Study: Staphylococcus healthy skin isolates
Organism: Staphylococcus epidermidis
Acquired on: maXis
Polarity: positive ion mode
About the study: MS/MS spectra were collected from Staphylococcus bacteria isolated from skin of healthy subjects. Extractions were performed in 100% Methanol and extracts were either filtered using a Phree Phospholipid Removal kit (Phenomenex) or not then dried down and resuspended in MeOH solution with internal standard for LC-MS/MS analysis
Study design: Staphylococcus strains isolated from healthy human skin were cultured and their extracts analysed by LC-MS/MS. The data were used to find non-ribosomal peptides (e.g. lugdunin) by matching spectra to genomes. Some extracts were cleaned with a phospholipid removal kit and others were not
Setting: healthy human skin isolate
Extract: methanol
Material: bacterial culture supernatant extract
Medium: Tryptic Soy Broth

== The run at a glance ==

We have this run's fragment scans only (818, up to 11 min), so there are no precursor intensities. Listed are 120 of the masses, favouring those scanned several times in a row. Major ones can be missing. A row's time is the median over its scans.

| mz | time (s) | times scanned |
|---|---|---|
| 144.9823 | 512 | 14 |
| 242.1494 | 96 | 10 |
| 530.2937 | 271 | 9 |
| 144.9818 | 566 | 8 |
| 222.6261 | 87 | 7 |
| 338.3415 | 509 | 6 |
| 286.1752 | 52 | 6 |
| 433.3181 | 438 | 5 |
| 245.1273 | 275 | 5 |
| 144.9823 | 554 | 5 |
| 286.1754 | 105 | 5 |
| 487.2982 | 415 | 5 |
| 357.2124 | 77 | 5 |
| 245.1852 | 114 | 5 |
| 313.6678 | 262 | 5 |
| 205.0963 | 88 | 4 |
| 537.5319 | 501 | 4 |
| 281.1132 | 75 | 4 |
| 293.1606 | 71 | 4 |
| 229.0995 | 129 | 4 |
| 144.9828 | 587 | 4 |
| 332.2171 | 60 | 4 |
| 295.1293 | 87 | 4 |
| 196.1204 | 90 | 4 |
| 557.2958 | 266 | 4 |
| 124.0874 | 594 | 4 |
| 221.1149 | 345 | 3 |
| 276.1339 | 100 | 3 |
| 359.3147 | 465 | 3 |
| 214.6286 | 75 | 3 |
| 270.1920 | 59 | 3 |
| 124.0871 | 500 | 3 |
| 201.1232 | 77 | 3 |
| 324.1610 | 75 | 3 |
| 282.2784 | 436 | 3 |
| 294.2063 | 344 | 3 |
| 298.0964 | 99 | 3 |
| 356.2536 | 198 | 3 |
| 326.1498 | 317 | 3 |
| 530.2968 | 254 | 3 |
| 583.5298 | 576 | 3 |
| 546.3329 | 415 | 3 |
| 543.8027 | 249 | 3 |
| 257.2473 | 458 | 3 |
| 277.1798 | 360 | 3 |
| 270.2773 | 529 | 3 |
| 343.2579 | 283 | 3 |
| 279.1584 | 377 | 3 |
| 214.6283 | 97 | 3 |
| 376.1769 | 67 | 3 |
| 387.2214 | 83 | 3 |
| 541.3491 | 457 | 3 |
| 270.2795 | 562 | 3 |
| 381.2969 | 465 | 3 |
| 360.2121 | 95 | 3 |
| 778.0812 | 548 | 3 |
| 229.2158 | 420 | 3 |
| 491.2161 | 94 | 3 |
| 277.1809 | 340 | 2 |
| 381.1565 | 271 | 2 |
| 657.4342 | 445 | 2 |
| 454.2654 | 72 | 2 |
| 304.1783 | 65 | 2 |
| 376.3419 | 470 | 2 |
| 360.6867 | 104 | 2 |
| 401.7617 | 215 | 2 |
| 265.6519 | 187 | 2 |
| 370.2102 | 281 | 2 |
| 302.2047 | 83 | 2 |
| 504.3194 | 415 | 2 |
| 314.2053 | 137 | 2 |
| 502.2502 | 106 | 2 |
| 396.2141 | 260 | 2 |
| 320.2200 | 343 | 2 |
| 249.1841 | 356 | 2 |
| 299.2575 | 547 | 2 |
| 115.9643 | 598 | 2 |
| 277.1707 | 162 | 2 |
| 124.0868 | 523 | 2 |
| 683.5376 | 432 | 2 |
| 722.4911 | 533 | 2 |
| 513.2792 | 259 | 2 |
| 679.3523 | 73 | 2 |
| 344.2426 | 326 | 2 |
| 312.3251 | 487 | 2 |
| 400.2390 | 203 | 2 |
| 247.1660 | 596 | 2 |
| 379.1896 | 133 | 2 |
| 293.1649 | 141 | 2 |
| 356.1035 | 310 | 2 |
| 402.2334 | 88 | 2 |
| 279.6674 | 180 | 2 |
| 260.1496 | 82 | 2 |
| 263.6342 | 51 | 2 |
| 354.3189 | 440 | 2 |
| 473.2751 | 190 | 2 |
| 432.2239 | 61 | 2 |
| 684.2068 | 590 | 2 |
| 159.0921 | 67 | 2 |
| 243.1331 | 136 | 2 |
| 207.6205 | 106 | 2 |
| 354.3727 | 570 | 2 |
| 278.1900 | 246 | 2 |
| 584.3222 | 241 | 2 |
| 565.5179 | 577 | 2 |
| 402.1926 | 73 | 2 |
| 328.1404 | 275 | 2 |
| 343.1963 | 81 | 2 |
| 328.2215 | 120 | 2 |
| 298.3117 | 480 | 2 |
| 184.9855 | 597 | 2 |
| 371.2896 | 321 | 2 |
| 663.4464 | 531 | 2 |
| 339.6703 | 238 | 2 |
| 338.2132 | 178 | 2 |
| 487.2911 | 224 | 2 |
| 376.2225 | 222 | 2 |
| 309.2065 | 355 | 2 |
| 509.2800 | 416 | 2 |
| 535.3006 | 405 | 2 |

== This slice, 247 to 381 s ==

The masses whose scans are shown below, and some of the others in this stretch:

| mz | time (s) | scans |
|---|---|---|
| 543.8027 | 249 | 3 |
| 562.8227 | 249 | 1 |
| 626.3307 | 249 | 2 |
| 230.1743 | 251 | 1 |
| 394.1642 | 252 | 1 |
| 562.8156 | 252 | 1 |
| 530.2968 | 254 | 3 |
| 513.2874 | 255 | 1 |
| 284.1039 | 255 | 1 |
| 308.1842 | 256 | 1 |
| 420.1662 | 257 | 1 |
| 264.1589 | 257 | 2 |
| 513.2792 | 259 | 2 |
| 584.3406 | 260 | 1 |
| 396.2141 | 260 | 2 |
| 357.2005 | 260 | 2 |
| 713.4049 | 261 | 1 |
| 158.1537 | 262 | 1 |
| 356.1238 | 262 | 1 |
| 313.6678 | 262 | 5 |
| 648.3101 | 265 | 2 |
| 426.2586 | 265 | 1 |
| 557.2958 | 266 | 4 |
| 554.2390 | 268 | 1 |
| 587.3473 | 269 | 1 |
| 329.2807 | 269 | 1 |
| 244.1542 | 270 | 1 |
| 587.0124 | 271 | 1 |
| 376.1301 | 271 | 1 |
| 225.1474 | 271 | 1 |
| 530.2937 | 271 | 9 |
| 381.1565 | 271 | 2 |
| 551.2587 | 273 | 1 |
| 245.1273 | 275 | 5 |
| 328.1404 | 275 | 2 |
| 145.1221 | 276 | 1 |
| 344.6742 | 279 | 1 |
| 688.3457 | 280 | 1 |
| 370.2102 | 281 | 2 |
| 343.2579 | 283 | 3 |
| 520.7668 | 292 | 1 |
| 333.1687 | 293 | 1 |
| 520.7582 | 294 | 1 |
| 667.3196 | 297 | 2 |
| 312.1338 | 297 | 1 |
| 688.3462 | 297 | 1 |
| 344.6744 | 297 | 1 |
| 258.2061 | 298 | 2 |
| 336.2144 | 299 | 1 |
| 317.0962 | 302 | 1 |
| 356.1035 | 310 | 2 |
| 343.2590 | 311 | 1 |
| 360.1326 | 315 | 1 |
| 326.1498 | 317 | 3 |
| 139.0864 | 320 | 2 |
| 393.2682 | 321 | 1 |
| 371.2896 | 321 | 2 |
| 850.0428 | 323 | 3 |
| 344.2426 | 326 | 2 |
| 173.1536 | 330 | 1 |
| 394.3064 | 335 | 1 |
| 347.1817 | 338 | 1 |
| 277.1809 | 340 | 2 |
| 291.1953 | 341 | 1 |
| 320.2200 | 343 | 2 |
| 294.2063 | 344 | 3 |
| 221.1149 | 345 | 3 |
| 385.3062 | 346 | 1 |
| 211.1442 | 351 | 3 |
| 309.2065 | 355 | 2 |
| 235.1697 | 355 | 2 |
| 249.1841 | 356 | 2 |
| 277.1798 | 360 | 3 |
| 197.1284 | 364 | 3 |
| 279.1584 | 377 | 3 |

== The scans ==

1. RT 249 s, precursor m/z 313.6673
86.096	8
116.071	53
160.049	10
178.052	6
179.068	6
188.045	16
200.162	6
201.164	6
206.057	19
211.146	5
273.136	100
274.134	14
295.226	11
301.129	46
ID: Low-mass fragments fit 86.096 C5H12N+.

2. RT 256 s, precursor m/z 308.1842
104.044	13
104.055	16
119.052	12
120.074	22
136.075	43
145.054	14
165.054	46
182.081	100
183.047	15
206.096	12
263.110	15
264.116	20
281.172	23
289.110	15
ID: [M+H]+ of C17H25NO4; probably Tyr-C8:0, CCCCCCCC(=O)NC(Cc1ccc(O)cc1)C(=O)O or a near isomer. Estimated probability 0.77. Class: Carboxylic acids and derivatives.
Peak assignments: 136.075 C8H10NO+ | 165.054 C9H9O3+ | 182.081 C9H12NO3+ | 206.096 C15H12N+ | 281.172 C16H25O4+ (HCN lost)
Chance of each structure for C17H25NO4 [M+H]+: Tyr-C8:0, CCCCCCCC(=O)NC(Cc1ccc(O)cc1)C(=O)O 38% | CCC(CC)CCC(=O)NC(Cc1ccc(O)cc1)C(=O)O (in silico) 3% | not listed 59%

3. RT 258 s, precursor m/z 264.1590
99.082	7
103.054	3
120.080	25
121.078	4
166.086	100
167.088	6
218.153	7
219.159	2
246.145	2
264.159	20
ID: Tentatively Phe-C6:0, CCCCCC(=O)NC(Cc1ccccc1)C(=O)O (C15H21NO3, [M+H]+). Estimated probability 0.64. Class: Carboxylic acids and derivatives.
Peak assignments: 99.082 C6H11O+ | 120.080 C8H10N+ | 166.086 C9H12NO2+ (C6H10O lost) | 218.153 C14H20NO+ (CH2O2 lost) | 264.159 C15H22NO3+ (precursor)
Chance of each structure for C15H21NO3 [M+H]+: Phe-C6:0, CCCCCC(=O)NC(Cc1ccccc1)C(=O)O 64% | 2-(4-methylpentanoylamino)-3-phenylpropanoic acid, CC(C)CCC(=O)NC(Cc1ccccc1)C(=O)O 7% | not listed 29%

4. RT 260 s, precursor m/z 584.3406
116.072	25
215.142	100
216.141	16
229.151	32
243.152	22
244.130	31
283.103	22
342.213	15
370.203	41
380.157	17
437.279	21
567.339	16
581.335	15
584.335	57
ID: Low-mass fragments fit 116.072 C5H10NO2+.

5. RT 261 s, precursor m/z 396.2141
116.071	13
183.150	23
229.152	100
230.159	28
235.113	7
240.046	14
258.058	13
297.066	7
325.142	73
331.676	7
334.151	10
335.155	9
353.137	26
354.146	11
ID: Low-mass fragments fit 116.071 C5H10NO2+.

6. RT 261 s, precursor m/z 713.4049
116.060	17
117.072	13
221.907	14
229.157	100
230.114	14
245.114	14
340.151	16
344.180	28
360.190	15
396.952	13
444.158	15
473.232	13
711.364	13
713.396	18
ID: Unknown.

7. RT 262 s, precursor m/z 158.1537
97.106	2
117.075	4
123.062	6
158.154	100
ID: Ion formula C9H20NO+; adduct and structure open. A better scan would help confirm this.

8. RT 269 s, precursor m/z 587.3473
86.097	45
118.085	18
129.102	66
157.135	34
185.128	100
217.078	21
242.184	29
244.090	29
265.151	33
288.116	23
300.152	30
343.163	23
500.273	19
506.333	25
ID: Low-mass fragments fit 118.085 C5H12NO2+, 86.097 C5H12N+.

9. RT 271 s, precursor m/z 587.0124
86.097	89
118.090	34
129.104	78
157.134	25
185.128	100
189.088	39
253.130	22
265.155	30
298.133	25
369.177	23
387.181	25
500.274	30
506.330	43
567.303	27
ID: Low-mass fragments fit 129.104 C6H13N2O+, 86.097 C5H12N+.

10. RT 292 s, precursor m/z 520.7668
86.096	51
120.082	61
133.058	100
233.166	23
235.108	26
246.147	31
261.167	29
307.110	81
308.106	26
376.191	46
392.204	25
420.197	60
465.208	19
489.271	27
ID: Low-mass fragments fit 86.096 C5H12N+.

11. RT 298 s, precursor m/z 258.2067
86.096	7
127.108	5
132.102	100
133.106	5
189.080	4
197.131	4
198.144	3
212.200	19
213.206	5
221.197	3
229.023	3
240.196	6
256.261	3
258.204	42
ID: C14H28NO3+; most likely C14H27NO3 as [M+H]+. No structure assigned. Estimated probability 0.94. Class: Carboxylic acids and derivatives.
Peak assignments: 86.096 C5H12N+ | 132.102 C6H14NO2+ | 212.200 C13H26NO+ (CH2O2 lost) | 240.196 C14H26NO2+ (H2O lost) | 258.204 C14H28NO3+ (precursor)
Chance of each structure for C14H27NO3 [M+H]+: Leu-C8:0, CCCCCCCC(=O)NC(CC(C)C)C(=O)O 14% | 3-methyl-2-(octanoylamino)pentanoic acid, CCCCCCCC(=O)NC(C(=O)O)C(C)CC (in silico) 6% | not listed 80%

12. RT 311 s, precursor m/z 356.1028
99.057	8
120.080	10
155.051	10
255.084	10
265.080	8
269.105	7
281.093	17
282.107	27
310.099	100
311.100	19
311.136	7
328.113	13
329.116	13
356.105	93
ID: Ion formula C21H14N3O3+; adduct and structure open. A better scan would help confirm this.

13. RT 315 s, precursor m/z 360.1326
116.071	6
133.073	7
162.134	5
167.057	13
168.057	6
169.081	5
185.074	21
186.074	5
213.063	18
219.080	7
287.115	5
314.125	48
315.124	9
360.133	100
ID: Tentatively O=C(NC(Cc1ccccc1)C(=O)O)c1nccc2c1[nH]c1ccccc12 (C21H17N3O3, [M+H]+). Estimated probability 0.69. Class: Carboxylic acids and derivatives. A better scan would help confirm this.
Peak assignments: 116.071 C5H10NO2+ | 213.063 C12H9N2O2+ | 219.080 C16H11O+ | 287.115 C19H15N2O+ (C2H3NO2 lost) | 314.125 C20H16N3O+ (CH2O2 lost) | 360.133 C21H18N3O3+ (precursor)
Chance of each structure for C21H17N3O3 [M+H]+: O=C(NC(Cc1ccccc1)C(=O)O)c1nccc2c1[nH]c1ccccc12 69% | O=C(NC(Cc1ccccc1)C(=O)O)c1cc2c(cn1)[nH]c1ccccc12 6% | not listed 25%

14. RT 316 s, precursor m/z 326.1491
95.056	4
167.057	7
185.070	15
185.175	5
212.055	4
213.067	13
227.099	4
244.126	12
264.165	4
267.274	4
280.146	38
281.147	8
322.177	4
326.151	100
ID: Ion formula probably C18H20N3O3+. Estimated probability 0.65.
Peak assignments: 185.070 C11H9N2O+ | 280.146 C17H18N3O+ (CH2O2 lost) | 326.151 C18H20N3O3+ (precursor)

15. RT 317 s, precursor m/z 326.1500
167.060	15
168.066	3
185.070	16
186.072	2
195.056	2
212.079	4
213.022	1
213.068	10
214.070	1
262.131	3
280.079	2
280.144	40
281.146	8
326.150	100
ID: C18H20N3O3+; most likely C18H19N3O3 as [M+H]+. No structure assigned. Estimated probability 0.98.
Peak assignments: 167.060 C11H7N2+ | 185.070 C11H9N2O+ | 195.056 C12H7N2O+ | 212.079 C12H10N3O+ | 280.144 C17H18N3O+ (CH2O2 lost) | 326.150 C18H20N3O3+ (precursor)
Chance of each structure for C18H19N3O3 [M+H]+: CCC(C)C(NC(=O)c1cc2c(cn1)[nH]c1ccccc12)C(=O)O 12% | CCC(C)C(NC(=O)c1nccc2c1[nH]c1ccccc12)C(=O)O (in silico) 9% | CC(C)CC(NC(=O)c1cc2c(cn1)[nH]c1ccccc12)C(=O)O 5% | not listed 74%

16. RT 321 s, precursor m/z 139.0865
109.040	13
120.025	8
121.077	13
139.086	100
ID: C7H11N2O+; most likely C7H10N2O as [M+H]+. No structure assigned. Estimated probability 0.90.
Peak assignments: 109.040 C5H5N2O+ (C2H6 lost) | 121.077 C7H9N2+ (H2O lost) | 139.086 C7H11N2O+ (precursor)
Chance of each structure for C7H10N2O [M+H]+: 5,6-diaminobicyclo[2.2.1]hepta-2,4-dien-1-ol, NC1=C2C=CC(O)(C2)C1N 26% | (5-cyclopropyl-1H-imidazol-2-yl)methanol, OCc1ncc(C2CC2)[nH]1 9% | 1-pyrimidin-5-ylpropan-1-ol, CCC(O)c1cncnc1 4% | not listed 61%

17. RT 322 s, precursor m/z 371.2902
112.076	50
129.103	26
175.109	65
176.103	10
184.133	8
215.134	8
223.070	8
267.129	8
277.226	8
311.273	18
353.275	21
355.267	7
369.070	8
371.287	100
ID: Ion formula probably C20H39N2O4+. Estimated probability 0.85.
Peak assignments: 112.076 C6H10NO+ | 129.103 C6H13N2O+ | 175.109 C7H15N2O3+ | 184.133 C10H18NO2+ | 277.226 C17H29N2O+ | 371.287 C20H39N2O4+ (precursor)

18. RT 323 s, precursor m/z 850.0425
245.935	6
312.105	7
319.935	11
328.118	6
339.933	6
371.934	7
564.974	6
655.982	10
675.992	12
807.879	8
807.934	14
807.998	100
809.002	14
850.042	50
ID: Mass differences fit C3H6 to 807.998.

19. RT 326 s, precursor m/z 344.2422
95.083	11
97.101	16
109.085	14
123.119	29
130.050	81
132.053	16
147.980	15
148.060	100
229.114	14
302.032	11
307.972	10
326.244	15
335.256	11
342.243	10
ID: C18H34NO5+; most likely C18H33NO5 as [M+H]+. No structure assigned. Estimated probability 0.88. Class: Carboxylic acids and derivatives.
Peak assignments: 97.101 C7H13+ | 130.050 C5H8NO3+ | 148.060 C5H10NO4+
Chance of each structure for C18H33NO5 [M+H]+: CCCCCCCCC(=O)NC(CCC(=O)O)C(=O)OC(C)(C)C 7% | 2-(tridecanoylamino)pentanedioic acid, CCCCCCCCCCCCC(=O)NC(CCC(=O)O)C(=O)O (in silico) 3% | not listed 90%

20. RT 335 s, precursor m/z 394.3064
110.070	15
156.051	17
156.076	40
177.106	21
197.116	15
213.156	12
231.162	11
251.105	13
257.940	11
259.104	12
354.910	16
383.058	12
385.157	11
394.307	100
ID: Ion formula probably C22H40N3O3+. A better scan would help confirm this.

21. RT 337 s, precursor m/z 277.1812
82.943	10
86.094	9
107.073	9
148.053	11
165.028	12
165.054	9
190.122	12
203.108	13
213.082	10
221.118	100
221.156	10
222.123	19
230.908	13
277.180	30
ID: Ion formula probably C17H25O3+. A better scan would help confirm this. Estimated probability 0.78.
Peak assignments: 165.054 C9H9O3+ | 203.108 C13H15O2+ (C4H10O lost) | 221.118 C13H17O3+ (C4H8 lost) | 277.180 C17H25O3+ (precursor)

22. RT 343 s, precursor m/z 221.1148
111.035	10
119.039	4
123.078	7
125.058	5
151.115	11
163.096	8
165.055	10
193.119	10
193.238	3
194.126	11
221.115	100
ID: Ion formula C13H17O3+; adduct and structure open. A better scan would help confirm this.

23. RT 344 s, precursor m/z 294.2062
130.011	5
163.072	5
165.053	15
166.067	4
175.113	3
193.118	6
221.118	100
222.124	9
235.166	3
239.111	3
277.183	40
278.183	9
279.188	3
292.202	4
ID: Ion formula C17H28NO3+; adduct and structure open. A better scan would help confirm this. Estimated probability 0.98.
Peak assignments: 165.053 C9H9O3+ | 221.118 C13H17O3+ (C4H11N lost)

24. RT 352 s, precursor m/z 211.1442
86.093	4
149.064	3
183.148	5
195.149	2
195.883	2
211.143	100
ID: Ion formula probably C11H19N2O2+.

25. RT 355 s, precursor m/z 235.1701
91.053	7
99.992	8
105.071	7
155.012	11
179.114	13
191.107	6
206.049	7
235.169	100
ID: Ion formula C15H23O2+; adduct and structure open. A better scan would help confirm this.

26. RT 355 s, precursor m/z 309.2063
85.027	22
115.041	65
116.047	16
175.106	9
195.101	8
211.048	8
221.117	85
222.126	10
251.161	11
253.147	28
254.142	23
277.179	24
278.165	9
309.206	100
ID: C18H29O4+; most likely C18H28O4 as [M+H]+. No structure assigned. Estimated probability 0.70.
Peak assignments: 85.027 C4H5O2+ | 195.101 C11H15O3+ | 221.117 C13H17O3+ (C5H12O lost) | 251.161 C15H23O3+ (C3H6O lost) | 277.179 C17H25O3+ (CH4O lost) | 309.206 C18H29O4+ (precursor)

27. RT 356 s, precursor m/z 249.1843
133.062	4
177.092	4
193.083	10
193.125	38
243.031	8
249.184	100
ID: Ion formula probably C16H25O2+. A better scan would help confirm this.

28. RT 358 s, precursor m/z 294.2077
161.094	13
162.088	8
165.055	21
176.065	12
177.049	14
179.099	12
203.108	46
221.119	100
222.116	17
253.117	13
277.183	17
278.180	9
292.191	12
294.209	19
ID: Ion formula probably C17H28NO3+. Estimated probability 0.79.
Peak assignments: 161.094 C11H13O+ | 165.055 C9H9O3+ | 221.119 C13H17O3+ (C4H11N lost) | 277.183 C17H25O3+ (NH3 lost) | 294.209 C17H28NO3+ (precursor)

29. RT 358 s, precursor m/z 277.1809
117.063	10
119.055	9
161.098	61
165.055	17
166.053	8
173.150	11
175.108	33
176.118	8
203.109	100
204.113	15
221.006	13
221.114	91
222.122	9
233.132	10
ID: Ion formula C17H25O3+; adduct and structure open. A better scan would help confirm this. Some main peaks are unassigned, so the spectrum may be mixed.

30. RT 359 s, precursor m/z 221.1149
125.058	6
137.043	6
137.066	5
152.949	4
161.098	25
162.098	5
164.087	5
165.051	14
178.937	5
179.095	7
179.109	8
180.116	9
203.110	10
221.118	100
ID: Ion formula probably C13H17O3+. A better scan would help confirm this.

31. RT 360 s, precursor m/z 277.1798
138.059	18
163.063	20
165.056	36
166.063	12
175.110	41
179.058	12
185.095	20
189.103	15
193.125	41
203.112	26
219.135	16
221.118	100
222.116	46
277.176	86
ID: Ion formula C17H25O3+; adduct and structure open. A better scan would help confirm this.

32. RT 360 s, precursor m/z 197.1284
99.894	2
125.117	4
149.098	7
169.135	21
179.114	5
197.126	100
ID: Ion formula probably C10H17N2O2+. Estimated probability 0.62.
Peak assignments: 169.135 C9H17N2O+ (CO lost) | 197.126 C10H17N2O2+ (precursor)

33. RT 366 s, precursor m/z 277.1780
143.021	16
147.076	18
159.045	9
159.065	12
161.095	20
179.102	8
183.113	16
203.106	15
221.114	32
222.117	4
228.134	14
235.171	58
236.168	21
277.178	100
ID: Ion formula probably C17H25O3+. A better scan would help confirm this.

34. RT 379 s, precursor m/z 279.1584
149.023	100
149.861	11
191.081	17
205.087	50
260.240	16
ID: [M+H]+ of C16H22O4; probably Dibutyl phthalate, CCCCOC(=O)c1ccccc1C(=O)OCCCC or a near isomer. Estimated probability 0.80. Class: Benzene and substituted derivatives.
Peak assignments: 149.023 C8H5O3+ | 205.087 C12H13O3+ (C4H10O lost)
Chance of each structure for C16H22O4 [M+H]+: Dibutyl phthalate, CCCCOC(=O)c1ccccc1C(=O)OCCCC 41% | Butyl isobutyl phthalate, CCCCOC(=O)c1ccccc1C(=O)OCC(C)C 18% | 2-O-butan-2-yl 1-O-butyl benzene-1,2-dicarboxylate, CCCCOC(=O)c1ccccc1C(=O)OC(C)CC 5% | Diisobutyl phthalate, CC(C)COC(=O)c1ccccc1C(=O)OCC(C)C 5% | Octyl hydrogen phthalate, CCCCCCCCOC(=O)c1ccccc1C(=O)O 4% | not listed 27%

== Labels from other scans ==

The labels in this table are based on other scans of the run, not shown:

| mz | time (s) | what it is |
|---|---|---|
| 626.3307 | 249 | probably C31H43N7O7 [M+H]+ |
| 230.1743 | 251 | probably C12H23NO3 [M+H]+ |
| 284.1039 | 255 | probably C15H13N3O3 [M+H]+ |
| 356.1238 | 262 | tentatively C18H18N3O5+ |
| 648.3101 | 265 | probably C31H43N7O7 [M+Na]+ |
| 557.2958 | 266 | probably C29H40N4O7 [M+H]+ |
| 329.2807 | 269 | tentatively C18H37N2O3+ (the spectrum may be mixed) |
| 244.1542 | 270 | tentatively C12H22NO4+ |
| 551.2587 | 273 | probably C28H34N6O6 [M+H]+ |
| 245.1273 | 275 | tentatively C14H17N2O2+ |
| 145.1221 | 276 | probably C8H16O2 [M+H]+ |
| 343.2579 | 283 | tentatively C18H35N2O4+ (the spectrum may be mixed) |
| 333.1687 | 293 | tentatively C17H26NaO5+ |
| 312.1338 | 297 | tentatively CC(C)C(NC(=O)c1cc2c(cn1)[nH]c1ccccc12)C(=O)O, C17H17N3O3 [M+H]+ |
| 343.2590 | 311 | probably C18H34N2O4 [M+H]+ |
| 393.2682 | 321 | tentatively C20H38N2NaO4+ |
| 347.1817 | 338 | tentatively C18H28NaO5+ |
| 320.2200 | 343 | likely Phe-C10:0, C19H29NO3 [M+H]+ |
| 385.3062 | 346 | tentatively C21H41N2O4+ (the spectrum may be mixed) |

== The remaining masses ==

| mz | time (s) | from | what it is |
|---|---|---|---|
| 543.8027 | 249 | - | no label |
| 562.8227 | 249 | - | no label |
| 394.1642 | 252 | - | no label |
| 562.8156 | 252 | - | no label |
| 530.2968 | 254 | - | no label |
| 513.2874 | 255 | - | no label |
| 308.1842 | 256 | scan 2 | likely Tyr-C8:0 or an isomer, C17H25NO4 [M+H]+ |
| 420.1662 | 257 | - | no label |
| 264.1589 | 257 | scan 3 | tentatively Phe-C6:0, C15H21NO3 [M+H]+ |
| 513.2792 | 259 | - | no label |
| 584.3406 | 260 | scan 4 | no label |
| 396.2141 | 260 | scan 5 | no label |
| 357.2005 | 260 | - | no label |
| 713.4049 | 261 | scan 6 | no label |
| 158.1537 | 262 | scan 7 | probably C9H20NO+ |
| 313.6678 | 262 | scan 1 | no label |
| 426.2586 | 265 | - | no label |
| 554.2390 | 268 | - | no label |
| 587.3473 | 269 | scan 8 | no label |
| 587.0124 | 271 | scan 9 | no label |
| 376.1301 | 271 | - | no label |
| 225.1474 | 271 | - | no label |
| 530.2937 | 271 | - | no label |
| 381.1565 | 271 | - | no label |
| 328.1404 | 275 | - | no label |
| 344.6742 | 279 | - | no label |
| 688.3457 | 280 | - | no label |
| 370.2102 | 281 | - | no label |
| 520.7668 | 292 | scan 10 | no label |
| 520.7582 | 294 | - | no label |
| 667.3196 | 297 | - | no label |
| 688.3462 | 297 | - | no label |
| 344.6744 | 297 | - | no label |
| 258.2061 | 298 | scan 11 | probably C14H27NO3 [M+H]+ |
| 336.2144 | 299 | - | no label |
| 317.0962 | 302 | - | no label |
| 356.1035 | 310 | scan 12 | probably C21H14N3O3+ |
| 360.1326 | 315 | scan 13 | tentatively O=C(NC(Cc1ccccc1)C(=O)O)c1nccc2c1[nH]c1ccccc12, C21H17N3O3 [M+H]+ |
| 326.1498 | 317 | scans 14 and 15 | probably C18H19N3O3 [M+H]+ |
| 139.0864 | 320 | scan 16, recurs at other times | probably C7H10N2O [M+H]+ (perhaps background, or a peak's tail) |
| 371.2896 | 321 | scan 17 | tentatively C20H39N2O4+ |
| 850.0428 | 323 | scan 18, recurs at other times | no label (perhaps background, or a peak's tail) |
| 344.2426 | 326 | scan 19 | probably C18H33NO5 [M+H]+ |
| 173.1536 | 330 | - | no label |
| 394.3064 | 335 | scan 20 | tentatively C22H40N3O3+ |
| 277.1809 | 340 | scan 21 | tentatively C17H25O3+ |
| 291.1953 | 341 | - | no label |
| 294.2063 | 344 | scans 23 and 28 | probably C17H28NO3+ |
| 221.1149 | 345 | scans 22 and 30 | probably C13H17O3+ |
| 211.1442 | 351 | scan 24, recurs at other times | tentatively C11H19N2O2+ (perhaps background, or a peak's tail) |
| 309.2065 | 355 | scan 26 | probably C18H28O4 [M+H]+ |
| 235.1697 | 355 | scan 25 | probably C15H23O2+ |
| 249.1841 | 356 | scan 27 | tentatively C16H25O2+ |
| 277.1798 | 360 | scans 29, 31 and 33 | probably C17H25O3+ (the spectrum may be mixed) |
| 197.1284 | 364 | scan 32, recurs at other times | tentatively C10H17N2O2+ (perhaps background, or a peak's tail) |
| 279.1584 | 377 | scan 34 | likely Dibutyl phthalate or an isomer, C16H22O4 [M+H]+, usually a lab contaminant |